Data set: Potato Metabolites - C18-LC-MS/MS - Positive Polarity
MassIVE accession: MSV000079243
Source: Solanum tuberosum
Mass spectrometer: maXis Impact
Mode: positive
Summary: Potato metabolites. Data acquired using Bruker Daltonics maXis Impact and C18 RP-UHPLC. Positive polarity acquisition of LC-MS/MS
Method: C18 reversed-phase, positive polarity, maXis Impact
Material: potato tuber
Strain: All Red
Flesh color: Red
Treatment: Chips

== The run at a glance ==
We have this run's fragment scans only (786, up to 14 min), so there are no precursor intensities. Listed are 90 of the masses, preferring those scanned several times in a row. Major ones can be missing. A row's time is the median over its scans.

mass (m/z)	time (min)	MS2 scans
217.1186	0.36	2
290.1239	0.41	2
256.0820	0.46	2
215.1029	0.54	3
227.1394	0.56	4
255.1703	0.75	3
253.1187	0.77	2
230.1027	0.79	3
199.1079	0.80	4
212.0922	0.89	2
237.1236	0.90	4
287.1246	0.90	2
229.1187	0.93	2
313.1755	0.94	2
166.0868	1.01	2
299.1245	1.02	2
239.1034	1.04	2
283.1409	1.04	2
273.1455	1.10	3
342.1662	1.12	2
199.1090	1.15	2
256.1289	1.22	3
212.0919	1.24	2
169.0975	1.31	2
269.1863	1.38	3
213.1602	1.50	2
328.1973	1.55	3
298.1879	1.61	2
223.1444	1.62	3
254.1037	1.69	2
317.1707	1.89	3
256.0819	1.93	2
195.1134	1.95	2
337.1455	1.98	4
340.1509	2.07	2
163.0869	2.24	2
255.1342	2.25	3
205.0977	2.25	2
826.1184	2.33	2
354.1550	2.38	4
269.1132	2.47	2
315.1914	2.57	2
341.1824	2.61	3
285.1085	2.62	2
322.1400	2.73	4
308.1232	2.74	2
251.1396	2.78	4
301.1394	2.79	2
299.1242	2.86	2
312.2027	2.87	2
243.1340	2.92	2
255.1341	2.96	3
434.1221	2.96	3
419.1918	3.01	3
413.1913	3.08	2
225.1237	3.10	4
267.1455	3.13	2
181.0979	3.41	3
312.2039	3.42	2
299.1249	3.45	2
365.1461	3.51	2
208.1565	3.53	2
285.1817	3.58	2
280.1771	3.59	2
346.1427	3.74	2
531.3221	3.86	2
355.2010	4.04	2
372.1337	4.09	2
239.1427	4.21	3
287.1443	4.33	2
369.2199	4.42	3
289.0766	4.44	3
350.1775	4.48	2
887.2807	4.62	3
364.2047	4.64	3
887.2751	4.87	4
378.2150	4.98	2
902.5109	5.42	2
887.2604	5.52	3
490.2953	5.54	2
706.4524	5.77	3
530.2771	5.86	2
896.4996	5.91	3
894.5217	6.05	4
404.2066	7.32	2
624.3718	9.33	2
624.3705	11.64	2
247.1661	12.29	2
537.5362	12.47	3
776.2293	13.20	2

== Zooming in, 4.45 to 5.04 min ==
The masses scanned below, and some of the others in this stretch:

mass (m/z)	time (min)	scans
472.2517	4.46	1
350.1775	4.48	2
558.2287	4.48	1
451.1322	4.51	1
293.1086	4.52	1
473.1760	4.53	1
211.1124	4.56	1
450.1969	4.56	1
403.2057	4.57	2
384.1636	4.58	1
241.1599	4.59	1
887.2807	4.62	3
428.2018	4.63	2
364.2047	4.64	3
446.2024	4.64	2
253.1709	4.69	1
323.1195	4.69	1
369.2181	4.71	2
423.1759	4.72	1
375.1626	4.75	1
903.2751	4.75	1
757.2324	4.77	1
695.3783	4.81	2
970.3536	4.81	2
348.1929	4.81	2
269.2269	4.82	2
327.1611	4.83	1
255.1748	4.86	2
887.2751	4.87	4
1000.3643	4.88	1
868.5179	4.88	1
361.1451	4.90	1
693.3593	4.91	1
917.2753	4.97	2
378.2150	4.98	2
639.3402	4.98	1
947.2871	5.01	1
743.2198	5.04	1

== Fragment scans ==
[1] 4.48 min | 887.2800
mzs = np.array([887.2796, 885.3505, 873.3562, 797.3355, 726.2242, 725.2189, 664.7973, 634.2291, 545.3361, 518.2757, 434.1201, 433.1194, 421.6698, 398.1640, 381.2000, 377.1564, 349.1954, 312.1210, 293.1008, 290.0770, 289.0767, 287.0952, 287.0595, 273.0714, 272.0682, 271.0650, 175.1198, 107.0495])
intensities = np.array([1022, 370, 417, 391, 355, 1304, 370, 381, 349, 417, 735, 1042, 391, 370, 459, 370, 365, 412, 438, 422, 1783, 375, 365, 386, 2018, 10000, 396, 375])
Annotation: Ion C39H51O23+, likely [M+H]+ of C39H50O23; structure open. Estimated probability 0.81.
Fragment ions:
271.0650 = C8H15O10+
289.0767 = C8H17O11+
293.1008 = C15H17O6+
887.2796 = C39H51O23+ (precursor)

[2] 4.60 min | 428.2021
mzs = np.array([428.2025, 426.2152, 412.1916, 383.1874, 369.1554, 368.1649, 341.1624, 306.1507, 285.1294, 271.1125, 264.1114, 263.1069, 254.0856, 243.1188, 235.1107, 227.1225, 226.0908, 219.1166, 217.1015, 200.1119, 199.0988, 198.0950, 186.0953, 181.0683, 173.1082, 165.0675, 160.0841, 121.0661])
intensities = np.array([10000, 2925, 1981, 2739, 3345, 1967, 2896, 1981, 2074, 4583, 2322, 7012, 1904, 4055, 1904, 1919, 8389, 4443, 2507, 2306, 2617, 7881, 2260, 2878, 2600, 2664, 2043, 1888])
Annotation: No confident formula. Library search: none.

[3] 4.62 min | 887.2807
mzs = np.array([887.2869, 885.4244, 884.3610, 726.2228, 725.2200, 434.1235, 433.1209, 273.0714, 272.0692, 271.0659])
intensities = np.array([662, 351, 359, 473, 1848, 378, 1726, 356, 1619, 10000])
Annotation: Ion formula probably C39H51O23+. Estimated probability 0.67.
Fragment ions:
271.0659 = C8H15O10+
887.2869 = C39H51O23+ (precursor)

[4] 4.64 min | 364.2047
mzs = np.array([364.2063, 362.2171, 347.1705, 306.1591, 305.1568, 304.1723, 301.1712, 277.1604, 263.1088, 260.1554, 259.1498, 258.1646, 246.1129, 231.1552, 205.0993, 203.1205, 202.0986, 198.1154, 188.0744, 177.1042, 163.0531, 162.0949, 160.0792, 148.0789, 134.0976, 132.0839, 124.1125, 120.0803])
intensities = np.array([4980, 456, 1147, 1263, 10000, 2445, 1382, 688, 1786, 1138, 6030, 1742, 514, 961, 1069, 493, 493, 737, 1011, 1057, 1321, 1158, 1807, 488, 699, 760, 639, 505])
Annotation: Ion formula probably C19H27FN3O3+. Estimated probability 0.53.
Fragment ions:
120.0803 = C8H10N+
124.1125 = C8H14N+
134.0976 = C6H13FNO+
163.0531 = C13H7+
177.1042 = C7H14FN2O2+
188.0744 = C11H9FN2+•
203.1205 = C9H16FN2O2+
205.0993 = C8H14FN2O3+
231.1552 = C16H20F+
246.1129 = C14H16NO3+
258.1646 = C17H21FN+
259.1498 = C17H20FO+
263.1088 = C15H16FO3+
277.1604 = C17H22FO2+ (C2H5N3O lost)
301.1712 = C18H22FN2O+ (CH5NO2 lost)
304.1723 = C18H23FNO2+ (CH4N2O lost)
305.1568 = C18H22FO3+ (CH5N3 lost)
364.2063 = C19H27FN3O3+ (precursor)

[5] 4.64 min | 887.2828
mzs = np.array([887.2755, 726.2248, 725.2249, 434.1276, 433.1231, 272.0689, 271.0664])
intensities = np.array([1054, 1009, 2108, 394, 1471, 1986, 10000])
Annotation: Ion formula probably C39H51O23+. Estimated probability 0.67.
Fragment ions:
271.0664 = C8H15O10+
433.1231 = C32H17O2+
725.2249 = C33H41O18+
726.2248 = C29H42O21+•
887.2755 = C39H51O23+ (precursor)

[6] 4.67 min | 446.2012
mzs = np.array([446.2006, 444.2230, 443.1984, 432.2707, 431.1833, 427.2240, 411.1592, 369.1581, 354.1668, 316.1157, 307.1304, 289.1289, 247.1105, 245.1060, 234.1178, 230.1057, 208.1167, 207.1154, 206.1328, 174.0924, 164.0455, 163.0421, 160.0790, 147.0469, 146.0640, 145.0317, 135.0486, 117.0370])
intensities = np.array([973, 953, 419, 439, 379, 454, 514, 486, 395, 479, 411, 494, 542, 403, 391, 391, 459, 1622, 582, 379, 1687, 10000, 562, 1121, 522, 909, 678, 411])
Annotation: Tentative formulas, best first: C24H32NO5S+, score 0.17. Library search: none.

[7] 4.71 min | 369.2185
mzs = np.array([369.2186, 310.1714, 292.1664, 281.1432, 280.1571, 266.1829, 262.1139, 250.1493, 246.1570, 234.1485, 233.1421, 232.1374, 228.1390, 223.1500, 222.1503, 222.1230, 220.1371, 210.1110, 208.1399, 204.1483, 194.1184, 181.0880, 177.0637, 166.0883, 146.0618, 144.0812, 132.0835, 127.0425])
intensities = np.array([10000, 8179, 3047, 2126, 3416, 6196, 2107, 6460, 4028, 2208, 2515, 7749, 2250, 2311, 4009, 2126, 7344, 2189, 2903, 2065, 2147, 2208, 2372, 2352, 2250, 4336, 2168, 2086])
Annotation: Low-mass fragments fit 144.0812 C10H10N+. No confident formula. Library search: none.

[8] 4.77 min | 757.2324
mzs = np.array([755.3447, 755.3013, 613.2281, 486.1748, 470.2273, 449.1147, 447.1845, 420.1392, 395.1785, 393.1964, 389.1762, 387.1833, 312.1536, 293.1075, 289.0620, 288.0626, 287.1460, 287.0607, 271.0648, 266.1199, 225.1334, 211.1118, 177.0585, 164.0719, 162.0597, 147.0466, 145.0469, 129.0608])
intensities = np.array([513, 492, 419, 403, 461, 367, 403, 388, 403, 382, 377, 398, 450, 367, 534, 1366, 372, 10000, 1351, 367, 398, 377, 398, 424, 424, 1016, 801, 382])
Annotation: Ion formula probably C37H41O17+. Estimated probability 0.57.
Fragment ions:
271.0648 = C8H15O10+
287.0607 = C8H15O11+
395.1785 = C31H23+
447.1845 = C20H31O11+
613.2281 = C32H37O12+

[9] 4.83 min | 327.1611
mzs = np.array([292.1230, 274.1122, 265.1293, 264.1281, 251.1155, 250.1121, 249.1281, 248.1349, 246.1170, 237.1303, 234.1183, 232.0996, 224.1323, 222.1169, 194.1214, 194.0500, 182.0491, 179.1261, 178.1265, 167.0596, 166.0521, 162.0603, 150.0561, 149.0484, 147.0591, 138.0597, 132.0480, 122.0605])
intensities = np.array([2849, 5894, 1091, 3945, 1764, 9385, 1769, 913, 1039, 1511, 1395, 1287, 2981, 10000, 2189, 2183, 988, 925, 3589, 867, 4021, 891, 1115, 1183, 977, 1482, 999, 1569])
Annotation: Mass differences fit H2O + NH3 to 292.1230. No confident formula. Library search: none.

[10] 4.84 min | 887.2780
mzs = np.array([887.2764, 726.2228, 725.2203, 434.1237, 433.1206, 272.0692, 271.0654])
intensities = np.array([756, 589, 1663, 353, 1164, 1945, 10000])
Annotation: Ion formula probably C39H51O23+. Estimated probability 0.67.
Fragment ions:
271.0654 = C8H15O10+
887.2764 = C39H51O23+ (precursor)

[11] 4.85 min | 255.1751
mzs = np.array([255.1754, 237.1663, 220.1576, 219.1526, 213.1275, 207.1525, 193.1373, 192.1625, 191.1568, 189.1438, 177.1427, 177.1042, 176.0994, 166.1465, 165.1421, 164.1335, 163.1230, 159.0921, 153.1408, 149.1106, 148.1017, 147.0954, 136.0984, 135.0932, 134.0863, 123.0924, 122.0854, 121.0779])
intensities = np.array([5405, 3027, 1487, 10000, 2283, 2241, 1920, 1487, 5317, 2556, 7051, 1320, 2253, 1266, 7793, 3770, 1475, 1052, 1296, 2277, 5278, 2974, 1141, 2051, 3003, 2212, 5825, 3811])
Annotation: Mass differences fit 2 H2O to 219.1526, C3H6 to 213.1275. No confident formula. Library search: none.

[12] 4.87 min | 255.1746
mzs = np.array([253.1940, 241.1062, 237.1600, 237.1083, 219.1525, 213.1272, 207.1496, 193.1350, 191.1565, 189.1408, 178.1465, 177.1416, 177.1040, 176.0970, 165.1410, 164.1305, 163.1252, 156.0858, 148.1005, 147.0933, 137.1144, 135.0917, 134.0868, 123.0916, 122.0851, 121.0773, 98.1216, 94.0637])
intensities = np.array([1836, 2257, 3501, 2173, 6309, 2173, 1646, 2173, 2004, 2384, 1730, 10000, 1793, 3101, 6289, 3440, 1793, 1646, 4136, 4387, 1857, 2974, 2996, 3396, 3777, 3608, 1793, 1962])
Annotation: Mass differences fit 2 H2O to 219.1525, C3H6 to 213.1272. No confident formula. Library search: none.

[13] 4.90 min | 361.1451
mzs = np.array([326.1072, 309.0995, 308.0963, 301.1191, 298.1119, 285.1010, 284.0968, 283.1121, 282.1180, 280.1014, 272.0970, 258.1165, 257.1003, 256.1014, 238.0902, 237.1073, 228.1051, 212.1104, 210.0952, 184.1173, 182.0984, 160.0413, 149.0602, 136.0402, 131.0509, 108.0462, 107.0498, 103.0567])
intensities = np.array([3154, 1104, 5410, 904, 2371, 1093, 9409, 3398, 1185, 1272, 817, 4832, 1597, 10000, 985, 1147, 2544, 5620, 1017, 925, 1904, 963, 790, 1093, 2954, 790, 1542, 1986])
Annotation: Mass differences fit H2O + NH3 to 326.1072. Low-mass fragments fit 107.0498 C7H7O+. No confident formula. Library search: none.

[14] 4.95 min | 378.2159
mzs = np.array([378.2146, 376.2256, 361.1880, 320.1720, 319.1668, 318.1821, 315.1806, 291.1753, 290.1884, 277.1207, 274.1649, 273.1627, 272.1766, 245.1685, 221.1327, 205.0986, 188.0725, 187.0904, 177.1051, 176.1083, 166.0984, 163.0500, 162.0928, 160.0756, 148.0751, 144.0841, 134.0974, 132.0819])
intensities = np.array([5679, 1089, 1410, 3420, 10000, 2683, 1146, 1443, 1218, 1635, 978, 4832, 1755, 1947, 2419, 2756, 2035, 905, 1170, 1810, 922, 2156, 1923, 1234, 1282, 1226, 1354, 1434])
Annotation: Ion C18H28N5O4+, likely [M+H]+ of C18H27N5O4; structure open. Estimated probability 0.76.
Fragment ions:
132.0819 = C9H10N+
134.0974 = C9H12N+
148.0751 = C9H10NO+
160.0756 = C10H10NO+
163.0500 = C8H7N2O2+
272.1766 = C16H22N3O+
277.1207 = C17H15N3O+•
315.1806 = C17H23N4O2+ (CH5NO2 lost)
318.1821 = C17H24N3O3+ (CH4N2O lost)
319.1668 = C17H23N2O4+ (CH5N3 lost)
361.1880 = C18H25N4O4+ (NH3 lost)
378.2146 = C18H28N5O4+ (precursor)

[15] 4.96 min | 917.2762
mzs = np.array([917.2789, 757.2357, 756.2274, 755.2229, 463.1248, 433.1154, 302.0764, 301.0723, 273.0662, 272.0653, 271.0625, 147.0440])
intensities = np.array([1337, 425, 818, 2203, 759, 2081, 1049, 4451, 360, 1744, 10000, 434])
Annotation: The ion is C43H49O22+.

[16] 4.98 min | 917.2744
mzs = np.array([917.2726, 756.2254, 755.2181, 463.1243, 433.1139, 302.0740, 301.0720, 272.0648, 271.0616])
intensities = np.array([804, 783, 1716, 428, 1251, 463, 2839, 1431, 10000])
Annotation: Ion C43H49O22+, likely [M]+ of C43H49O22; structure open. Estimated probability 0.86.
Fragment ions:
271.0616 = C15H11O5+
301.0720 = C16H13O6+
433.1139 = C21H21O10+
463.1243 = C22H23O11+
755.2181 = C37H39O17+
917.2726 = C43H49O22+ (precursor)
Ranked candidates for C43H49O22 [M]+:
Pelargonidin 3-(4'''-feruloylrutinoside)-5-glucoside, COc1cc(C=CC(=O)OC2C(C)OC(OCC3OC(Oc4cc5c(OC6OC(CO)C(O)C(O)C6O)cc(O)cc5[o+]c4-c4ccc(O)cc4)C(O)C(O)C3O)C(O)C2O)ccc1O (0.27)
not listed (0.73)

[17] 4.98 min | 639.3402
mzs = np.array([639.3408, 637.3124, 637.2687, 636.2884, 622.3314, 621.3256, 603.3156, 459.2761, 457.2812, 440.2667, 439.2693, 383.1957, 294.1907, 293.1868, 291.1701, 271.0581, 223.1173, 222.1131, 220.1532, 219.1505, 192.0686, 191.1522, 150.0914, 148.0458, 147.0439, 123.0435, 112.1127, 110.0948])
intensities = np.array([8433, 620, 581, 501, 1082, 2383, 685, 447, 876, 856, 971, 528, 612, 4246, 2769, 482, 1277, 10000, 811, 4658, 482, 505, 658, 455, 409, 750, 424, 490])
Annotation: Ion formula probably C34H47N4O8+. Estimated probability 0.56.
Fragment ions:
112.1127 = C7H14N+
123.0435 = C7H7O2+
147.0439 = C9H7O2+
150.0914 = C9H12NO+
219.1505 = C13H19N2O+
222.1131 = C12H16NO3+
291.1701 = C16H23N2O3+
293.1868 = C16H25N2O3+
383.1957 = C22H27N2O4+
459.2761 = C28H35N4O2+
603.3156 = C34H43N4O6+ (2 H2O lost)
621.3256 = C34H45N4O7+ (H2O lost)
639.3408 = C34H47N4O8+ (precursor)

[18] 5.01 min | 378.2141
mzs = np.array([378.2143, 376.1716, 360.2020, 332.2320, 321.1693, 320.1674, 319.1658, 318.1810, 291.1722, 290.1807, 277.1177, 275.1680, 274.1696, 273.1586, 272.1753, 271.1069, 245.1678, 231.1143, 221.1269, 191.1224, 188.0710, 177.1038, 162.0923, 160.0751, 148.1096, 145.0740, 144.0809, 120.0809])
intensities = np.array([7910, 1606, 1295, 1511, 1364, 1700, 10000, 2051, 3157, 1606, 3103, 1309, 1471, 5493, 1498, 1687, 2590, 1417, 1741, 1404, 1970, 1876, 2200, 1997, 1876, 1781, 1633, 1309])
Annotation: Ion C18H28N5O4+, likely [M+H]+ of C18H27N5O4; structure open. This scan alone may not settle the call. Estimated probability 0.73.
Fragment ions:
120.0809 = C8H10N+
144.0809 = C10H10N+
160.0751 = C10H10NO+
162.0923 = C10H12NO+
188.0710 = C11H10NO2+
231.1143 = C13H15N2O2+
271.1069 = C15H15N2O3+
272.1753 = C16H22N3O+
273.1586 = C16H21N2O2+
277.1177 = C14H17N2O4+
290.1807 = C11H24N5O4+ (C7H4 lost)
291.1722 = C16H23N2O3+ (C2H5N3O lost)
318.1810 = C17H24N3O3+ (CH4N2O lost)
319.1658 = C17H23N2O4+ (CH5N3 lost)
360.2020 = C18H26N5O3+ (H2O lost)
378.2143 = C18H28N5O4+ (precursor)

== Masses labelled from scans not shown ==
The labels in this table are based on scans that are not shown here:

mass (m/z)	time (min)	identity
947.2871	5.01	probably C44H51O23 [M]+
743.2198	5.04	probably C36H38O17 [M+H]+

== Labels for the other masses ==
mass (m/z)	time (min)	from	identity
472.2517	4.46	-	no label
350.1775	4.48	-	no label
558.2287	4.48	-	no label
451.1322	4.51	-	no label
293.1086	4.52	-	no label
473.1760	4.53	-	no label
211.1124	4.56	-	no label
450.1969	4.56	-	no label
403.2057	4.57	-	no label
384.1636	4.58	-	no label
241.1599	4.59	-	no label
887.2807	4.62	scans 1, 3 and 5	probably C39H50O23 [M+H]+
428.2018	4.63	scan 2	no label
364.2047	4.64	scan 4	tentatively C19H27FN3O3+
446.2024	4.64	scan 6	no label
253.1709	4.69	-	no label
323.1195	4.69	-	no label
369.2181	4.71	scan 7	no label
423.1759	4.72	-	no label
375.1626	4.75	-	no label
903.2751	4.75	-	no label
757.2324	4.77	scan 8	tentatively C37H41O17+
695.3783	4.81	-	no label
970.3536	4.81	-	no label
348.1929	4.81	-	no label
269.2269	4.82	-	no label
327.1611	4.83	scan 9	no label
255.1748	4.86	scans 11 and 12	no label
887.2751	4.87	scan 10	tentatively C39H51O23+
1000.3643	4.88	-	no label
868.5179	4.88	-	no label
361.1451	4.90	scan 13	no label
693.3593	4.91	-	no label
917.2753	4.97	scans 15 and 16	probably C43H49O22 [M]+
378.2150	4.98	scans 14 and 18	probably C18H27N5O4 [M+H]+
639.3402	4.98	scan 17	tentatively C34H47N4O8+